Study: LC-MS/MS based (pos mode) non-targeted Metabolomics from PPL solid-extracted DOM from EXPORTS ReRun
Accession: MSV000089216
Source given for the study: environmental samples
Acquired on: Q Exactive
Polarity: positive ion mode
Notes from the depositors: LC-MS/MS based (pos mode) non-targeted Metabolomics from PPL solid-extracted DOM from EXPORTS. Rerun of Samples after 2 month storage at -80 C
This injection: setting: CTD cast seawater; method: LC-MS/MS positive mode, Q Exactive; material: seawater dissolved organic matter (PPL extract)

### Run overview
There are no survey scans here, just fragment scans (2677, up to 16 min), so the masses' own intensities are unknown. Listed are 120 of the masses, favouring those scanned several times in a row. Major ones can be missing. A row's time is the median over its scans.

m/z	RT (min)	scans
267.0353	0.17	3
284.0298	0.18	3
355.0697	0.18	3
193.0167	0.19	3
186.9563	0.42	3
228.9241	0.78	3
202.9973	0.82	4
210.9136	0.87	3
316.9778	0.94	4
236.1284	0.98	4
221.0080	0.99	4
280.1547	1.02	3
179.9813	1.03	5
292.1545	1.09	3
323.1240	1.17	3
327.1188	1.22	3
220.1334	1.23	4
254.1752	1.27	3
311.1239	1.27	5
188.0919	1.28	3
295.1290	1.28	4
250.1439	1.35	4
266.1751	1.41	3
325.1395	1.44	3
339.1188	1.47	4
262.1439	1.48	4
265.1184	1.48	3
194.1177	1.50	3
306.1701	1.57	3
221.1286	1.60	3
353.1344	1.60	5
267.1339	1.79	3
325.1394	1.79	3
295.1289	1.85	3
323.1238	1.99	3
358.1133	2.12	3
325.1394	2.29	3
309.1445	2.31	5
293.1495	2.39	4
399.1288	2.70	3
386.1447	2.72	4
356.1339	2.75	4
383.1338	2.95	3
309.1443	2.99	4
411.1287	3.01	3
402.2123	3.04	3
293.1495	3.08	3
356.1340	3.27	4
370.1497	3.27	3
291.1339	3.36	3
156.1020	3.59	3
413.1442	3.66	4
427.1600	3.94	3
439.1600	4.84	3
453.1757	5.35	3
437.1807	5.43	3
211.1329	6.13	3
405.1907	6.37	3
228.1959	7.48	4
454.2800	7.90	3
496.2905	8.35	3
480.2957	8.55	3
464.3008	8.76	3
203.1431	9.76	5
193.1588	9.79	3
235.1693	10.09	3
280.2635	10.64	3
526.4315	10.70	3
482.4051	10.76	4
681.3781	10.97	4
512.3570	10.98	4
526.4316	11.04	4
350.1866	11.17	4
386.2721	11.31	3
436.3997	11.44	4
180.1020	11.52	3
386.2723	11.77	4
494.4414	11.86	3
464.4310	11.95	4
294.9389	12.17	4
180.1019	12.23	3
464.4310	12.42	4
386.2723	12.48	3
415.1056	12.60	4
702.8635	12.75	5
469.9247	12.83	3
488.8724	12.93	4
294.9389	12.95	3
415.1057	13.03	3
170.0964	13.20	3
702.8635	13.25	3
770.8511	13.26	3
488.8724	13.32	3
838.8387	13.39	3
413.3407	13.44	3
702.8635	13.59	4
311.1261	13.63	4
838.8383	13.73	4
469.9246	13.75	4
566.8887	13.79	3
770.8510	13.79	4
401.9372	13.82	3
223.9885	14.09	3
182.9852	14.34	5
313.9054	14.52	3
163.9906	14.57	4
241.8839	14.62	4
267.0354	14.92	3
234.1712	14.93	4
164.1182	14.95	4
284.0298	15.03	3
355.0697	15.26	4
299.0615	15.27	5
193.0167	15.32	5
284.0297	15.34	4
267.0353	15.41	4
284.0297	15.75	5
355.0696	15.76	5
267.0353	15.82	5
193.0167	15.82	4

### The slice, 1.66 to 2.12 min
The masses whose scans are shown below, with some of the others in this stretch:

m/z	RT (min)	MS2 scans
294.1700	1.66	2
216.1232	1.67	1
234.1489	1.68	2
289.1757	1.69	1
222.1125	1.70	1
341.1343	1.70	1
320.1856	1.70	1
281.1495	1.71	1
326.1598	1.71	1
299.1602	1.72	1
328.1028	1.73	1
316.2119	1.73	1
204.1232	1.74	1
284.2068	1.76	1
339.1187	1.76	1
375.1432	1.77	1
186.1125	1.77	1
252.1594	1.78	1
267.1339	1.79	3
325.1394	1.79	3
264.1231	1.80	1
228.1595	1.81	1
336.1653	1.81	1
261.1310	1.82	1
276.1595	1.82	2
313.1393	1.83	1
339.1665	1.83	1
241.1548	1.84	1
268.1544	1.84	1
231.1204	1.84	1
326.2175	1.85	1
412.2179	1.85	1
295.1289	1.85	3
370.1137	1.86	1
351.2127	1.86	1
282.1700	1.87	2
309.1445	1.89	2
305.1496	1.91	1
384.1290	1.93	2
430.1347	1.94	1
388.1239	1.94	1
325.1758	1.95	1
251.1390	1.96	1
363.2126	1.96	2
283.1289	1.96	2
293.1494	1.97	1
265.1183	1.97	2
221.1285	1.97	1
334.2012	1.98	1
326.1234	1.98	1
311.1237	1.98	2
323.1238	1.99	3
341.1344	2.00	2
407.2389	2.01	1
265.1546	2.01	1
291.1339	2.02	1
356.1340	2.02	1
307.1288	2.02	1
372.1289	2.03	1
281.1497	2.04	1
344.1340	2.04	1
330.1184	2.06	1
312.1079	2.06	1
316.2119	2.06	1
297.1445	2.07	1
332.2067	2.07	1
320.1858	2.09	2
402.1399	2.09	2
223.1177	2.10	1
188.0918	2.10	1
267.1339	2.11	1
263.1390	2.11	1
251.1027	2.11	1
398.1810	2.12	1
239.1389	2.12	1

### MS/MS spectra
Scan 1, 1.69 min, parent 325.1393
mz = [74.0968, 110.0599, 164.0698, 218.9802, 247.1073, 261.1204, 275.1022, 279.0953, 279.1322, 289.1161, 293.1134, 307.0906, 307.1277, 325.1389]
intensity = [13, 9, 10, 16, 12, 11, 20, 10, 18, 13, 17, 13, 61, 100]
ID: Tentative composition C15H21N2O6+. This scan alone may not settle the call.

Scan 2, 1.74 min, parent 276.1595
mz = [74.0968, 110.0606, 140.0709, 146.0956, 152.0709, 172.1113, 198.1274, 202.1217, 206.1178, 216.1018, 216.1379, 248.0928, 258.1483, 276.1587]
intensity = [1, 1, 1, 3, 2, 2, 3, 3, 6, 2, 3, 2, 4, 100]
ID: Composition C16H22NO3+; not identified further.
Peak formulas, by exact mass:
- m/z 276.1587 precursor
- m/z 216.1018 C13H14NO2+ (C3H8O lost)
- m/z 206.1178 C12H16NO2+ (C4H6O lost)
- m/z 198.1274 C14H16N+ (C2H6O3 lost)
- m/z 152.0709 C8H10NO2+
- m/z 140.0709 C7H10NO2+
- m/z 110.0606 C6H8NO+
- m/z 74.0968 C4H12N+
Chance of each structure for C16H21NO3 [M+H]+:
- Annotine, CC12CC34C5CCCN3CC=CC4(O)C1CC5OC2=O, p=0.09
- COC(=O)C1C(c2ccccc2)CC2C(O)CC1N2C, p=0.03
- other, p=0.88

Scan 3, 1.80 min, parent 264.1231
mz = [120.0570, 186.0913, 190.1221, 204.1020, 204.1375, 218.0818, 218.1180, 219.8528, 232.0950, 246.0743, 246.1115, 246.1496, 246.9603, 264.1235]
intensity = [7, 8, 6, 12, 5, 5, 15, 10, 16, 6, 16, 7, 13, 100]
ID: Composition C14H18NO4+; not identified further.

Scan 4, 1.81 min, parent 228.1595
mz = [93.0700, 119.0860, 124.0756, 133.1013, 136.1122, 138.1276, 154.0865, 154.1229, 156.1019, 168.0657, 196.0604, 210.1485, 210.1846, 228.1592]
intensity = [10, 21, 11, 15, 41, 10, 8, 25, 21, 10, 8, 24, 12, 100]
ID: Ion C12H22NO3+, likely [M+H]+ of C12H21NO3; structure open.
Peak formulas, by exact mass:
- m/z 228.1592 precursor
- m/z 156.1019 C8H14NO2+ (C4H8O lost)
- m/z 154.1229 C9H16NO+ (C3H6O2 lost)
- m/z 154.0865 C8H12NO2+ (C4H10O lost)
- m/z 138.1276 C9H16N+ (C3H6O3 lost)
- m/z 136.1122 C9H14N+ (C3H8O3 lost)
- m/z 133.1013 C10H13+
- m/z 124.0756 C7H10NO+
- m/z 119.0860 C9H11+
- m/z 93.0700 C7H9+

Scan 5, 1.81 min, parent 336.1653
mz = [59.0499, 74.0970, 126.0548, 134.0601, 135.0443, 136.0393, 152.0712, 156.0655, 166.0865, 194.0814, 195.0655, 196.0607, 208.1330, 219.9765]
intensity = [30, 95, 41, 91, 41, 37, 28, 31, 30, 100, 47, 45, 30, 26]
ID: Ion C14H26NO8+, likely [M+H]+ of C14H25NO8; structure open.
Peak formulas, by exact mass:
- m/z 208.1330 C12H18NO2+
- m/z 166.0865 C9H12NO2+
- m/z 156.0655 C7H10NO3+
- m/z 152.0712 C8H10NO2+
- m/z 136.0393 C7H6NO2+
- m/z 135.0443 C8H7O2+
- m/z 134.0601 C8H8NO+
- m/z 126.0548 C6H8NO2+
- m/z 74.0970 C4H12N+
- m/z 59.0499 C3H7O+

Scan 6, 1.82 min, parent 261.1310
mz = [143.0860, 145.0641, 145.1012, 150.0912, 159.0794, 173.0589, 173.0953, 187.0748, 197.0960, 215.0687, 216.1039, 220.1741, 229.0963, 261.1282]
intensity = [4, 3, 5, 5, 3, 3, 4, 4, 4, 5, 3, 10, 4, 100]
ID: By mass alone: 145.1012 C11H13+, 143.0860 C11H11+. No confident formula. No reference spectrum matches.

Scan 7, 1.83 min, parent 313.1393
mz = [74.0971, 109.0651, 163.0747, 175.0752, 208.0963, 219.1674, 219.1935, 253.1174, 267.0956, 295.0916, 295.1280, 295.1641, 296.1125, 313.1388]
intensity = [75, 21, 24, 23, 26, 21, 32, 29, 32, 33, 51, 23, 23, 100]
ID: Composition C14H21N2O6+; not identified further. Another ion of the same compound would help confirm this.
Peak formulas, by exact mass:
- m/z 313.1388 precursor
- m/z 175.0752 C11H11O2+
- m/z 109.0651 C7H9O+
- m/z 74.0971 C4H12N+

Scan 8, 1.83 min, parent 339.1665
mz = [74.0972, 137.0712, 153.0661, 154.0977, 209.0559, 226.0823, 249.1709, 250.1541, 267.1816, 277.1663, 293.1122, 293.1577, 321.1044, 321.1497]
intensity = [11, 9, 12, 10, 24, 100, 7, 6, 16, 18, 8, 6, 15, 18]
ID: Ranked ion formulas (unconfirmed): C15H23N4O5+, score 0.58. If right, neutral C15H22N4O5, [M+H]+. Under C15H23N4O5+: fragments: 277.1663 C14H21N4O2+, 267.1816 C13H23N4O2+, 249.1709 C13H21N4O+, 226.0823 C9H12N3O4+, 209.0559 C9H9N2O4+, 154.0977 C7H12N3O+, 153.0661 C7H9N2O2+, 137.0712 C7H9N2O+, 74.0972 C4H12N+. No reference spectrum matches.

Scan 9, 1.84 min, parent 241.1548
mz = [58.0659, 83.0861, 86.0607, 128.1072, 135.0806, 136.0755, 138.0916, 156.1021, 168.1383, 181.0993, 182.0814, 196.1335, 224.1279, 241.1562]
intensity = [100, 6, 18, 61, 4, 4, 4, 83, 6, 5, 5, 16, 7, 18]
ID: Ion C12H21N2O3+, likely [M+H]+ of C12H20N2O3; structure open.
Peak formulas, by exact mass:
- m/z 241.1562 precursor
- m/z 224.1279 C12H18NO3+ (NH3 lost)
- m/z 196.1335 C11H18NO2+ (CH3NO lost)
- m/z 182.0814 C9H12NO3+ (C3H9N lost)
- m/z 168.1383 C10H18NO+ (C2H3NO2 lost)
- m/z 156.1021 C8H14NO2+ (C4H7NO lost)
- m/z 136.0755 C8H10NO+
- m/z 135.0806 C9H11O+
- m/z 128.1072 C7H14NO+
- m/z 86.0607 C4H8NO+
- m/z 83.0861 C6H11+
- m/z 58.0659 C3H8N+

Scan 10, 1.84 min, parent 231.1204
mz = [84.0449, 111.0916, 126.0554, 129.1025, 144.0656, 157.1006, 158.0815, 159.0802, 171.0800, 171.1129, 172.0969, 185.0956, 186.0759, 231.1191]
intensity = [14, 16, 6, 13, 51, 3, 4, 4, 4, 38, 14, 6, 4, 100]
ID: By mass alone: 172.0969 C8H14NO3+, 171.1129 C8H15N2O2+, 158.0815 C7H12NO3+, 129.1025 C6H13N2O+, 111.0916 C6H11N2+, 84.0449 C4H6NO+. No confident formula. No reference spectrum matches.

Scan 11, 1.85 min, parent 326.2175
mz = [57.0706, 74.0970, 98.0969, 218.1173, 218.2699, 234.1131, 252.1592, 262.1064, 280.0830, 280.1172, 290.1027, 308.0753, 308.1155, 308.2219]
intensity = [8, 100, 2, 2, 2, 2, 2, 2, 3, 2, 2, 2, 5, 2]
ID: By mass alone: 74.0970 C4H12N+. Ranked ion formulas (unconfirmed): C14H32NO7+, score 0.22. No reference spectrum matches.

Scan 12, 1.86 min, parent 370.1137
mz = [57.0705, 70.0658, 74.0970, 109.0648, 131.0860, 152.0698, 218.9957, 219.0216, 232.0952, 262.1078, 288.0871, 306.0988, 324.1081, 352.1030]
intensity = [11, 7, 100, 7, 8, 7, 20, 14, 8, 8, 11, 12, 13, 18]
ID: Ion C16H20NO9+, likely [M+H]+ of C16H19NO9; structure open. This scan alone may not settle the call.
Peak formulas, by exact mass:
- m/z 352.1030 C16H18NO8+ (H2O lost)
- m/z 324.1081 C15H18NO7+ (CH2O2 lost)
- m/z 306.0988 C15H16NO6+ (CH2O2 + H2O lost)
- m/z 288.0871 C15H14NO5+
- m/z 262.1078 C14H16NO4+
- m/z 131.0860 C10H11+
- m/z 109.0648 C7H9O+
- m/z 74.0970 C4H12N+
- m/z 70.0658 C4H8N+
- m/z 57.0705 C4H9+

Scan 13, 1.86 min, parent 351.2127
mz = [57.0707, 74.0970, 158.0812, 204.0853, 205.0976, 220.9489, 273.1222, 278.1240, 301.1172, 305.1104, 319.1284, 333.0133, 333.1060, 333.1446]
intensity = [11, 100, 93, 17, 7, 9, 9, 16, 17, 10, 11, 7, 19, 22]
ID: By mass alone: 158.0812 C7H12NO3+, 74.0970 C4H12N+. Ranked ion formulas (unconfirmed): C15H31N2O7+, score 0.15. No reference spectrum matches.

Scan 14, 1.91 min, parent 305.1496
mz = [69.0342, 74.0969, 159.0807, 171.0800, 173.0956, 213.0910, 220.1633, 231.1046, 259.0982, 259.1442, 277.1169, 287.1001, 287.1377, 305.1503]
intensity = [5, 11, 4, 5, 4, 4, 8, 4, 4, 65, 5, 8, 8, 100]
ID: Ion C16H21N2O4+, likely [M+H]+ of C16H20N2O4; structure open.
Peak formulas, by exact mass:
- m/z 305.1503 precursor
- m/z 259.1442 C15H19N2O2+ (CH2O2 lost)
- m/z 259.0982 C15H15O4+ (CH6N2 lost)
- m/z 213.0910 C14H13O2+ (C2H8N2O2 lost)
- m/z 171.0800 C12H11O+
- m/z 159.0807 C11H11O+
- m/z 74.0969 C4H12N+
- m/z 69.0342 C4H5O+

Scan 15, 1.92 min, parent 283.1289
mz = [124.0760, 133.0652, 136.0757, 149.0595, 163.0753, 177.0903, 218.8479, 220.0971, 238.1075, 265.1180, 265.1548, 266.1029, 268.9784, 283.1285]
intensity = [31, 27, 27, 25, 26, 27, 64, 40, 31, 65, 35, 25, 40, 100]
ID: Tentative composition C13H19N2O5+.
Peak formulas, by exact mass:
- m/z 283.1285 precursor
- m/z 266.1029 C13H16NO5+ (NH3 lost)
- m/z 238.1075 C12H16NO4+ (CH3NO lost)
- m/z 220.0971 C12H14NO3+ (CH5NO2 lost)
- m/z 163.0753 C10H11O2+
- m/z 149.0595 C9H9O2+
- m/z 136.0757 C8H10NO+
- m/z 133.0652 C9H9O+
- m/z 124.0760 C7H10NO+

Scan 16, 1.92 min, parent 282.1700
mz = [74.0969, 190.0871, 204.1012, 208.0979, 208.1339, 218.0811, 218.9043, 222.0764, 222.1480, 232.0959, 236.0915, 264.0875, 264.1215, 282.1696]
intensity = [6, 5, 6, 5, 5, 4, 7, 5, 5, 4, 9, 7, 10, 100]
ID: Ion C15H24NO4+, likely [M+H]+ of C15H23NO4; structure open.

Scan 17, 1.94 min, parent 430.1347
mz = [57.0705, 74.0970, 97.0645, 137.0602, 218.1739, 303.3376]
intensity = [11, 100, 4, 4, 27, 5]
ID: By mass alone: 74.0970 C4H12N+, 57.0705 C4H9+. No confident formula. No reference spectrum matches.

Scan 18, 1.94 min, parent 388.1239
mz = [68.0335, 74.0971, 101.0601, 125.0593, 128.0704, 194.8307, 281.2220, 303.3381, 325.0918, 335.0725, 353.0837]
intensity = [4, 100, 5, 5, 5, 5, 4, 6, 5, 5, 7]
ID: Tentative composition C16H22NO10+. Another ion of the same compound would help confirm this.
Peak formulas, by exact mass:
- m/z 325.0918 C15H17O8+ (CH5NO2 lost)
- m/z 128.0704 C6H10NO2+
- m/z 125.0593 C7H9O2+
- m/z 101.0601 C5H9O2+
- m/z 74.0971 C4H12N+

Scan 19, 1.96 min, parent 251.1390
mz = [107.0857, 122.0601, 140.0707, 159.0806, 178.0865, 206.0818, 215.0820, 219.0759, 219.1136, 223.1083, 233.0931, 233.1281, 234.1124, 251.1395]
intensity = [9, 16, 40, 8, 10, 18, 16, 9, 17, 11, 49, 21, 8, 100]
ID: Composition C13H19N2O3+; not identified further.
Peak formulas, by exact mass:
- m/z 251.1395 precursor
- m/z 234.1124 C13H16NO3+ (NH3 lost)
- m/z 223.1083 C11H15N2O3+ (C2H4 lost)
- m/z 219.1136 C12H15N2O2+ (CH4O lost)
- m/z 206.0818 C11H12NO3+ (C2H7N lost)
- m/z 178.0865 C10H12NO2+ (C3H7NO lost)
- m/z 159.0806 C11H11O+ (C2H8N2O2 lost)
- m/z 140.0707 C7H10NO2+
- m/z 122.0601 C7H8NO+
- m/z 107.0857 C8H11+

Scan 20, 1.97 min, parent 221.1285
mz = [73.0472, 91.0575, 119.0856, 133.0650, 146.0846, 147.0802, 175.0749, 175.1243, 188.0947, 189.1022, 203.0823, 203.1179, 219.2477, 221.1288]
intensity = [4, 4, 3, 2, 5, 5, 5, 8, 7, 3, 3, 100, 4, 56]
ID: Ion C12H17N2O2+, likely [M+H]+ of C12H16N2O2; structure open.
Peak formulas, by exact mass:
- m/z 221.1288 precursor
- m/z 203.1179 C12H15N2O+ (H2O lost)
- m/z 175.1243 C11H15N2+ (CH2O2 lost)
- m/z 175.0749 C11H11O2+ (CH6N2 lost)
- m/z 147.0802 C10H11O+ (C2H6N2O lost)

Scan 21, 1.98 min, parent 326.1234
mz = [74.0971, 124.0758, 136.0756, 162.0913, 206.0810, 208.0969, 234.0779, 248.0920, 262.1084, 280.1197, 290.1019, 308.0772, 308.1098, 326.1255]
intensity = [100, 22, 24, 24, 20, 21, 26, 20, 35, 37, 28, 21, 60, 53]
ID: [M+H]+ of C15H19NO7, probably O=C(O)CCCC(NC(Cc1ccc(O)cc1)C(=O)O)C(=O)O.
Peak formulas, by exact mass:
- m/z 326.1255 precursor
- m/z 280.1197 C14H18NO5+ (CH2O2 lost)
- m/z 262.1084 C14H16NO4+ (CH2O2 + H2O lost)
- m/z 248.0920 C13H14NO4+ (C2H6O3 lost)
- m/z 208.0969 C11H14NO3+
- m/z 206.0810 C11H12NO3+
- m/z 162.0913 C10H12NO+
- m/z 136.0756 C8H10NO+ tyrosine immonium
- m/z 124.0758 C7H10NO+
- m/z 74.0971 C4H12N+
Chance of each structure for C15H19NO7 [M+H]+:
- O=C(O)CCCC(NC(Cc1ccc(O)cc1)C(=O)O)C(=O)O, p=0.75
- O=C(O)CCCCC(=O)NC(Cc1ccc(O)c(O)c1)C(=O)O (in silico), p=0.03
- other, p=0.22

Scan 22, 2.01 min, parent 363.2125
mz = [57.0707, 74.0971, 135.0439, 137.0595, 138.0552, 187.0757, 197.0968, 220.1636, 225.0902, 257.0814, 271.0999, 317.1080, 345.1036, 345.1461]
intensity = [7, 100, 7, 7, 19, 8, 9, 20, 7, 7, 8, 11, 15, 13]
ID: By mass alone: 138.0552 C7H8NO2+, 74.0971 C4H12N+. No confident formula. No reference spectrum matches.

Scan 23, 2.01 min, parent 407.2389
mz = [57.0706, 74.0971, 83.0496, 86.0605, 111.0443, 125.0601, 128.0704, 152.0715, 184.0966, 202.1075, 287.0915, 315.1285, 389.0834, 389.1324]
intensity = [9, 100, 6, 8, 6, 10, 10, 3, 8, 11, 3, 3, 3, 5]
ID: Tentative composition C18H35N2O8+. Another ion of the same compound would help confirm this.
Peak formulas, by exact mass:
- m/z 202.1075 C9H16NO4+
- m/z 184.0966 C9H14NO3+
- m/z 128.0704 C6H10NO2+
- m/z 125.0601 C7H9O2+
- m/z 111.0443 C6H7O2+
- m/z 86.0605 C4H8NO+
- m/z 83.0496 C5H7O+
- m/z 74.0971 C4H12N+
- m/z 57.0706 C4H9+

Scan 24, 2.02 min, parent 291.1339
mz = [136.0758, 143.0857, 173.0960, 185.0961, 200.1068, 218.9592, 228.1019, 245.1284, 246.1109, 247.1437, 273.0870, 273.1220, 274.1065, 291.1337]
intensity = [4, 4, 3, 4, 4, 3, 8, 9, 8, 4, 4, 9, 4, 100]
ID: Composition C15H19N2O4+; not identified further.

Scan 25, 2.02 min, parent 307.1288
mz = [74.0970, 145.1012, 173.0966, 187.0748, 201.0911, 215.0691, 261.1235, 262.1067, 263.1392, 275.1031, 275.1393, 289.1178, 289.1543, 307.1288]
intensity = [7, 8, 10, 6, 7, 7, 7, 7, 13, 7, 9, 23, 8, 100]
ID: Ion C15H19N2O5+, likely [M+H]+ of C15H18N2O5; structure open.
Peak formulas, by exact mass:
- m/z 307.1288 precursor
- m/z 275.1031 C14H15N2O4+ (CH4O lost)
- m/z 263.1392 C14H19N2O3+ (CO2 lost)
- m/z 261.1235 C14H17N2O3+ (CH2O2 lost)
- m/z 201.0911 C13H13O2+
- m/z 173.0966 C12H13O+
- m/z 145.1012 C11H13+
- m/z 74.0970 C4H12N+

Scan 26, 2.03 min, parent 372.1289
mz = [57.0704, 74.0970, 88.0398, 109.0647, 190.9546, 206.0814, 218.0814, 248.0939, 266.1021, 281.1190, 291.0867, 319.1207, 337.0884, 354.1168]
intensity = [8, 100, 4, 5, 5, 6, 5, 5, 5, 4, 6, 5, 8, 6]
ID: Tentative composition C16H22NO9+. This scan alone may not settle the call.
Peak formulas, by exact mass:
- m/z 291.0867 C15H15O6+
- m/z 218.0814 C12H12NO3+
- m/z 206.0814 C11H12NO3+
- m/z 109.0647 C7H9O+
- m/z 57.0704 C4H9+

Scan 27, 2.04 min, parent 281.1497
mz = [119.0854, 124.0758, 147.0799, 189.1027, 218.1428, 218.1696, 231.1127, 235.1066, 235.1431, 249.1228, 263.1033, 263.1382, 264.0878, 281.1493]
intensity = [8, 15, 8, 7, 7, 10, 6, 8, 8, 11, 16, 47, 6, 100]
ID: Tentative composition C14H21N2O4+. This scan alone may not settle the call.

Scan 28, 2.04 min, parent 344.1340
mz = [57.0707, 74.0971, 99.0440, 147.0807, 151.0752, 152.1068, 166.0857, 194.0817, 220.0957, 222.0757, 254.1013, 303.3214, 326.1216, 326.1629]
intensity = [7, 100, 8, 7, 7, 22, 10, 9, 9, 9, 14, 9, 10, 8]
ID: Tentative composition C15H22NO8+.
Peak formulas, by exact mass:
- m/z 194.0817 C10H12NO3+
- m/z 152.1068 C9H14NO+
- m/z 151.0752 C9H11O2+
- m/z 147.0807 C10H11O+
- m/z 99.0440 C5H7O2+
- m/z 74.0971 C4H12N+
- m/z 57.0707 C4H9+

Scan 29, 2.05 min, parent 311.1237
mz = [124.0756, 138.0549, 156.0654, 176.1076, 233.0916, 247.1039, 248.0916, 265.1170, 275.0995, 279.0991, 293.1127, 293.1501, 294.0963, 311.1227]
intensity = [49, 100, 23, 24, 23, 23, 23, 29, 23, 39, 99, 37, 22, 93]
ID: Losses from the precursor: CH4O to 279.0991. By mass alone: 138.0549 C7H8NO2+, 124.0756 C7H10NO+. No confident formula. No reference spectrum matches.

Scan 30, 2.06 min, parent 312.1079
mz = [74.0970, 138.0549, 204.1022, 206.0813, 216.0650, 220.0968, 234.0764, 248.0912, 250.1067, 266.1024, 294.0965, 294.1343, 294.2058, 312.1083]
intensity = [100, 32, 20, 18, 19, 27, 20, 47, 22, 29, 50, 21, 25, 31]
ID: [M+H]+ of C14H17NO7, probably O=C(O)CCC(NC(Cc1ccc(O)cc1)C(=O)O)C(=O)O.
Peak formulas, by exact mass:
- m/z 312.1083 precursor
- m/z 266.1024 C13H16NO5+ (CH2O2 lost)
- m/z 234.0764 C12H12NO4+ (C2H6O3 lost)
- m/z 220.0968 C12H14NO3+ (C2H4O4 lost)
- m/z 206.0813 C11H12NO3+
- m/z 204.1022 C12H14NO2+
- m/z 138.0549 C7H8NO2+
- m/z 74.0970 C4H12N+
Chance of each structure for C14H17NO7 [M+H]+:
- O=C(O)CCC(NC(Cc1ccc(O)cc1)C(=O)O)C(=O)O, p=0.75
- other, p=0.25

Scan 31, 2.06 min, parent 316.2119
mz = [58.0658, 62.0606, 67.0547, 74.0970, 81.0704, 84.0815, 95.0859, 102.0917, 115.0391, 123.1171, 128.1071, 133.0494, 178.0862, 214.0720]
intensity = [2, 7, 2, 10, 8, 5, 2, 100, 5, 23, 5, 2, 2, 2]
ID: Ion C16H30NO5+, likely [M+H]+ of C16H29NO5; structure open. Likely class: Fatty Acyls.
Peak formulas, by exact mass:
- m/z 128.1071 C7H14NO+
- m/z 123.1171 C9H15+
- m/z 115.0391 C5H7O3+
- m/z 102.0917 C5H12NO+
- m/z 84.0815 C5H10N+
- m/z 81.0704 C6H9+
- m/z 74.0970 C4H12N+
- m/z 62.0606 C2H8NO+
Chance of each structure for C16H29NO5 [M+H]+:
- COC(=O)CCC(=O)OCCN1C(C)(C)CC(O)CC1(C)C, p=0.11
- CC1(C)CC(OC(=O)CCCC(=O)O)CC(C)(C)N1CCO (in silico), p=0.03
- COC(=O)CCC(=O)OC1CC(C)(C)N(CCO)C(C)(C)C1 (in silico), p=0.03
- other, p=0.83

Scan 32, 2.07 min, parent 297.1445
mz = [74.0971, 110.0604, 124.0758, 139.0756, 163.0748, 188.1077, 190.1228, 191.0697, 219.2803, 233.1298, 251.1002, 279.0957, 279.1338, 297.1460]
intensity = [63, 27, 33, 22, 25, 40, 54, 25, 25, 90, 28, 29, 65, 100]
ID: Tentative composition C14H21N2O5+.
Peak formulas, by exact mass:
- m/z 297.1460 precursor
- m/z 233.1298 C13H17N2O2+ (CH2O2 + H2O lost)
- m/z 190.1228 C12H16NO+
- m/z 188.1077 C12H14NO+
- m/z 139.0756 C8H11O2+
- m/z 124.0758 C7H10NO+
- m/z 110.0604 C6H8NO+
- m/z 74.0971 C4H12N+

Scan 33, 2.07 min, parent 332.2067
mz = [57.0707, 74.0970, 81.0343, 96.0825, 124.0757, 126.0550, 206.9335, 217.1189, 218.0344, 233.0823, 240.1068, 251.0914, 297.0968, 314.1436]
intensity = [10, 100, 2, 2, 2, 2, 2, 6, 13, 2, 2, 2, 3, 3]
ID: By mass alone: 74.0970 C4H12N+. Ranked ion formulas (unconfirmed): C16H30NO6+, score 0.46. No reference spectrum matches.

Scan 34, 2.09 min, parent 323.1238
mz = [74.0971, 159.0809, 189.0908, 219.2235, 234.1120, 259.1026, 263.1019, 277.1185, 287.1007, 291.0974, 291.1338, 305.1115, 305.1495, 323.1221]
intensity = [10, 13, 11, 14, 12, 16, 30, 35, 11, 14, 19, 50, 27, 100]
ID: Losses from the precursor: CH4O to 291.0974, CH2O2 to 277.1185. By mass alone: 74.0971 C4H12N+. No confident formula. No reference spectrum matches.

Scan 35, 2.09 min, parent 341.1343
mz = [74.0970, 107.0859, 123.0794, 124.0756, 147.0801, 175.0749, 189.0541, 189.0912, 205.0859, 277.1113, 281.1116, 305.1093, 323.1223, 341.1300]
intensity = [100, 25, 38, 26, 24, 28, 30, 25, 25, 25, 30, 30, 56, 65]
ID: Tentative composition C15H21N2O7+. This scan alone may not settle the call.
Peak formulas, by exact mass:
- m/z 205.0859 C12H13O3+
- m/z 189.0912 C12H13O2+
- m/z 147.0801 C10H11O+
- m/z 124.0756 C7H10NO+
- m/z 107.0859 C8H11+
- m/z 74.0970 C4H12N+

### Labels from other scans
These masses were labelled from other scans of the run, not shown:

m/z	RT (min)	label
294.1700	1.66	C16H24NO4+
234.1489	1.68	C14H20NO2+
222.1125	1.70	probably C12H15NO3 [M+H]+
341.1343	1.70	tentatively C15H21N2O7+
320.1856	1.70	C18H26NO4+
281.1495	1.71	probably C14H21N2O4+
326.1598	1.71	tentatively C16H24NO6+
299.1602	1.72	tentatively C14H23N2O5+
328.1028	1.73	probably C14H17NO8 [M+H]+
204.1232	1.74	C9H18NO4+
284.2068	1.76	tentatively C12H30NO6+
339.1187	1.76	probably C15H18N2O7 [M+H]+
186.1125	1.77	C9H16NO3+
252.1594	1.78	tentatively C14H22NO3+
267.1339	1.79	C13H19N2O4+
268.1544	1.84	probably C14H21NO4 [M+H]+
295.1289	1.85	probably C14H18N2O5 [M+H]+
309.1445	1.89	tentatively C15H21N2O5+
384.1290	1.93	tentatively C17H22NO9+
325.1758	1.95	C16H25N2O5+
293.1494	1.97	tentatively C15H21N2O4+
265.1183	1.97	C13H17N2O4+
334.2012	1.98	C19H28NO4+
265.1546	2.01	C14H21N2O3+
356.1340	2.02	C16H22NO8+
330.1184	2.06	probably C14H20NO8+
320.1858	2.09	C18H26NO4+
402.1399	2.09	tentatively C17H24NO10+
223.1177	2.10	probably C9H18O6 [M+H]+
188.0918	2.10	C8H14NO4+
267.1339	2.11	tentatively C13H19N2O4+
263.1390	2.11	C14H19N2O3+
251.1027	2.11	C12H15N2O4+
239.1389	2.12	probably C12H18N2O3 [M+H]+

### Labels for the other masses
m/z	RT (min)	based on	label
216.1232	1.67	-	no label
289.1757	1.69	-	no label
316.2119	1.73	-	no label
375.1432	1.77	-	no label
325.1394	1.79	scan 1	tentatively C15H21N2O6+
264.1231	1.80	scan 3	probably C14H18NO4+
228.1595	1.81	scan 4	probably C12H21NO3 [M+H]+
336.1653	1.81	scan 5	probably C14H25NO8 [M+H]+
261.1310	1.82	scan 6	no label
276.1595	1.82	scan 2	C16H22NO3+
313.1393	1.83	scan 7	probably C14H21N2O6+
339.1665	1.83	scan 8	no label
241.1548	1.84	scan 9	probably C12H20N2O3 [M+H]+
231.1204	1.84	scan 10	no label
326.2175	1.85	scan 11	no label
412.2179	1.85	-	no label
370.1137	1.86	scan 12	probably C16H19NO9 [M+H]+
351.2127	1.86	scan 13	no label
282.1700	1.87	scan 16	probably C15H23NO4 [M+H]+
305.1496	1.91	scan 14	probably C16H20N2O4 [M+H]+
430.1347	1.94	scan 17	no label
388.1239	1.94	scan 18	tentatively C16H22NO10+
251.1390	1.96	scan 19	C13H19N2O3+
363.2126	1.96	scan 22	no label
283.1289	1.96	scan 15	tentatively C13H19N2O5+
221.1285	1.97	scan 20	probably C12H16N2O2 [M+H]+
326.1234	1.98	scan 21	likely O=C(O)CCCC(NC(Cc1ccc(O)cc1)C(=O)O)C(=O)O, C15H19NO7 [M+H]+
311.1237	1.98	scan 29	no label
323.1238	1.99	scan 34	no label
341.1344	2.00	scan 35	tentatively C15H21N2O7+
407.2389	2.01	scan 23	tentatively C18H35N2O8+
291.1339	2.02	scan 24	probably C15H19N2O4+
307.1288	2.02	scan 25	probably C15H18N2O5 [M+H]+
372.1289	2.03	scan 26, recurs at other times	tentatively C16H22NO9+ (perhaps background, or a peak's tail)
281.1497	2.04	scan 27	tentatively C14H21N2O4+
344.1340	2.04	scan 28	tentatively C15H22NO8+
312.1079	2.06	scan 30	likely O=C(O)CCC(NC(Cc1ccc(O)cc1)C(=O)O)C(=O)O, C14H17NO7 [M+H]+
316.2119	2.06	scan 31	probably C16H29NO5 [M+H]+
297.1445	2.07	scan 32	tentatively C14H21N2O5+
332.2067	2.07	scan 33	no label
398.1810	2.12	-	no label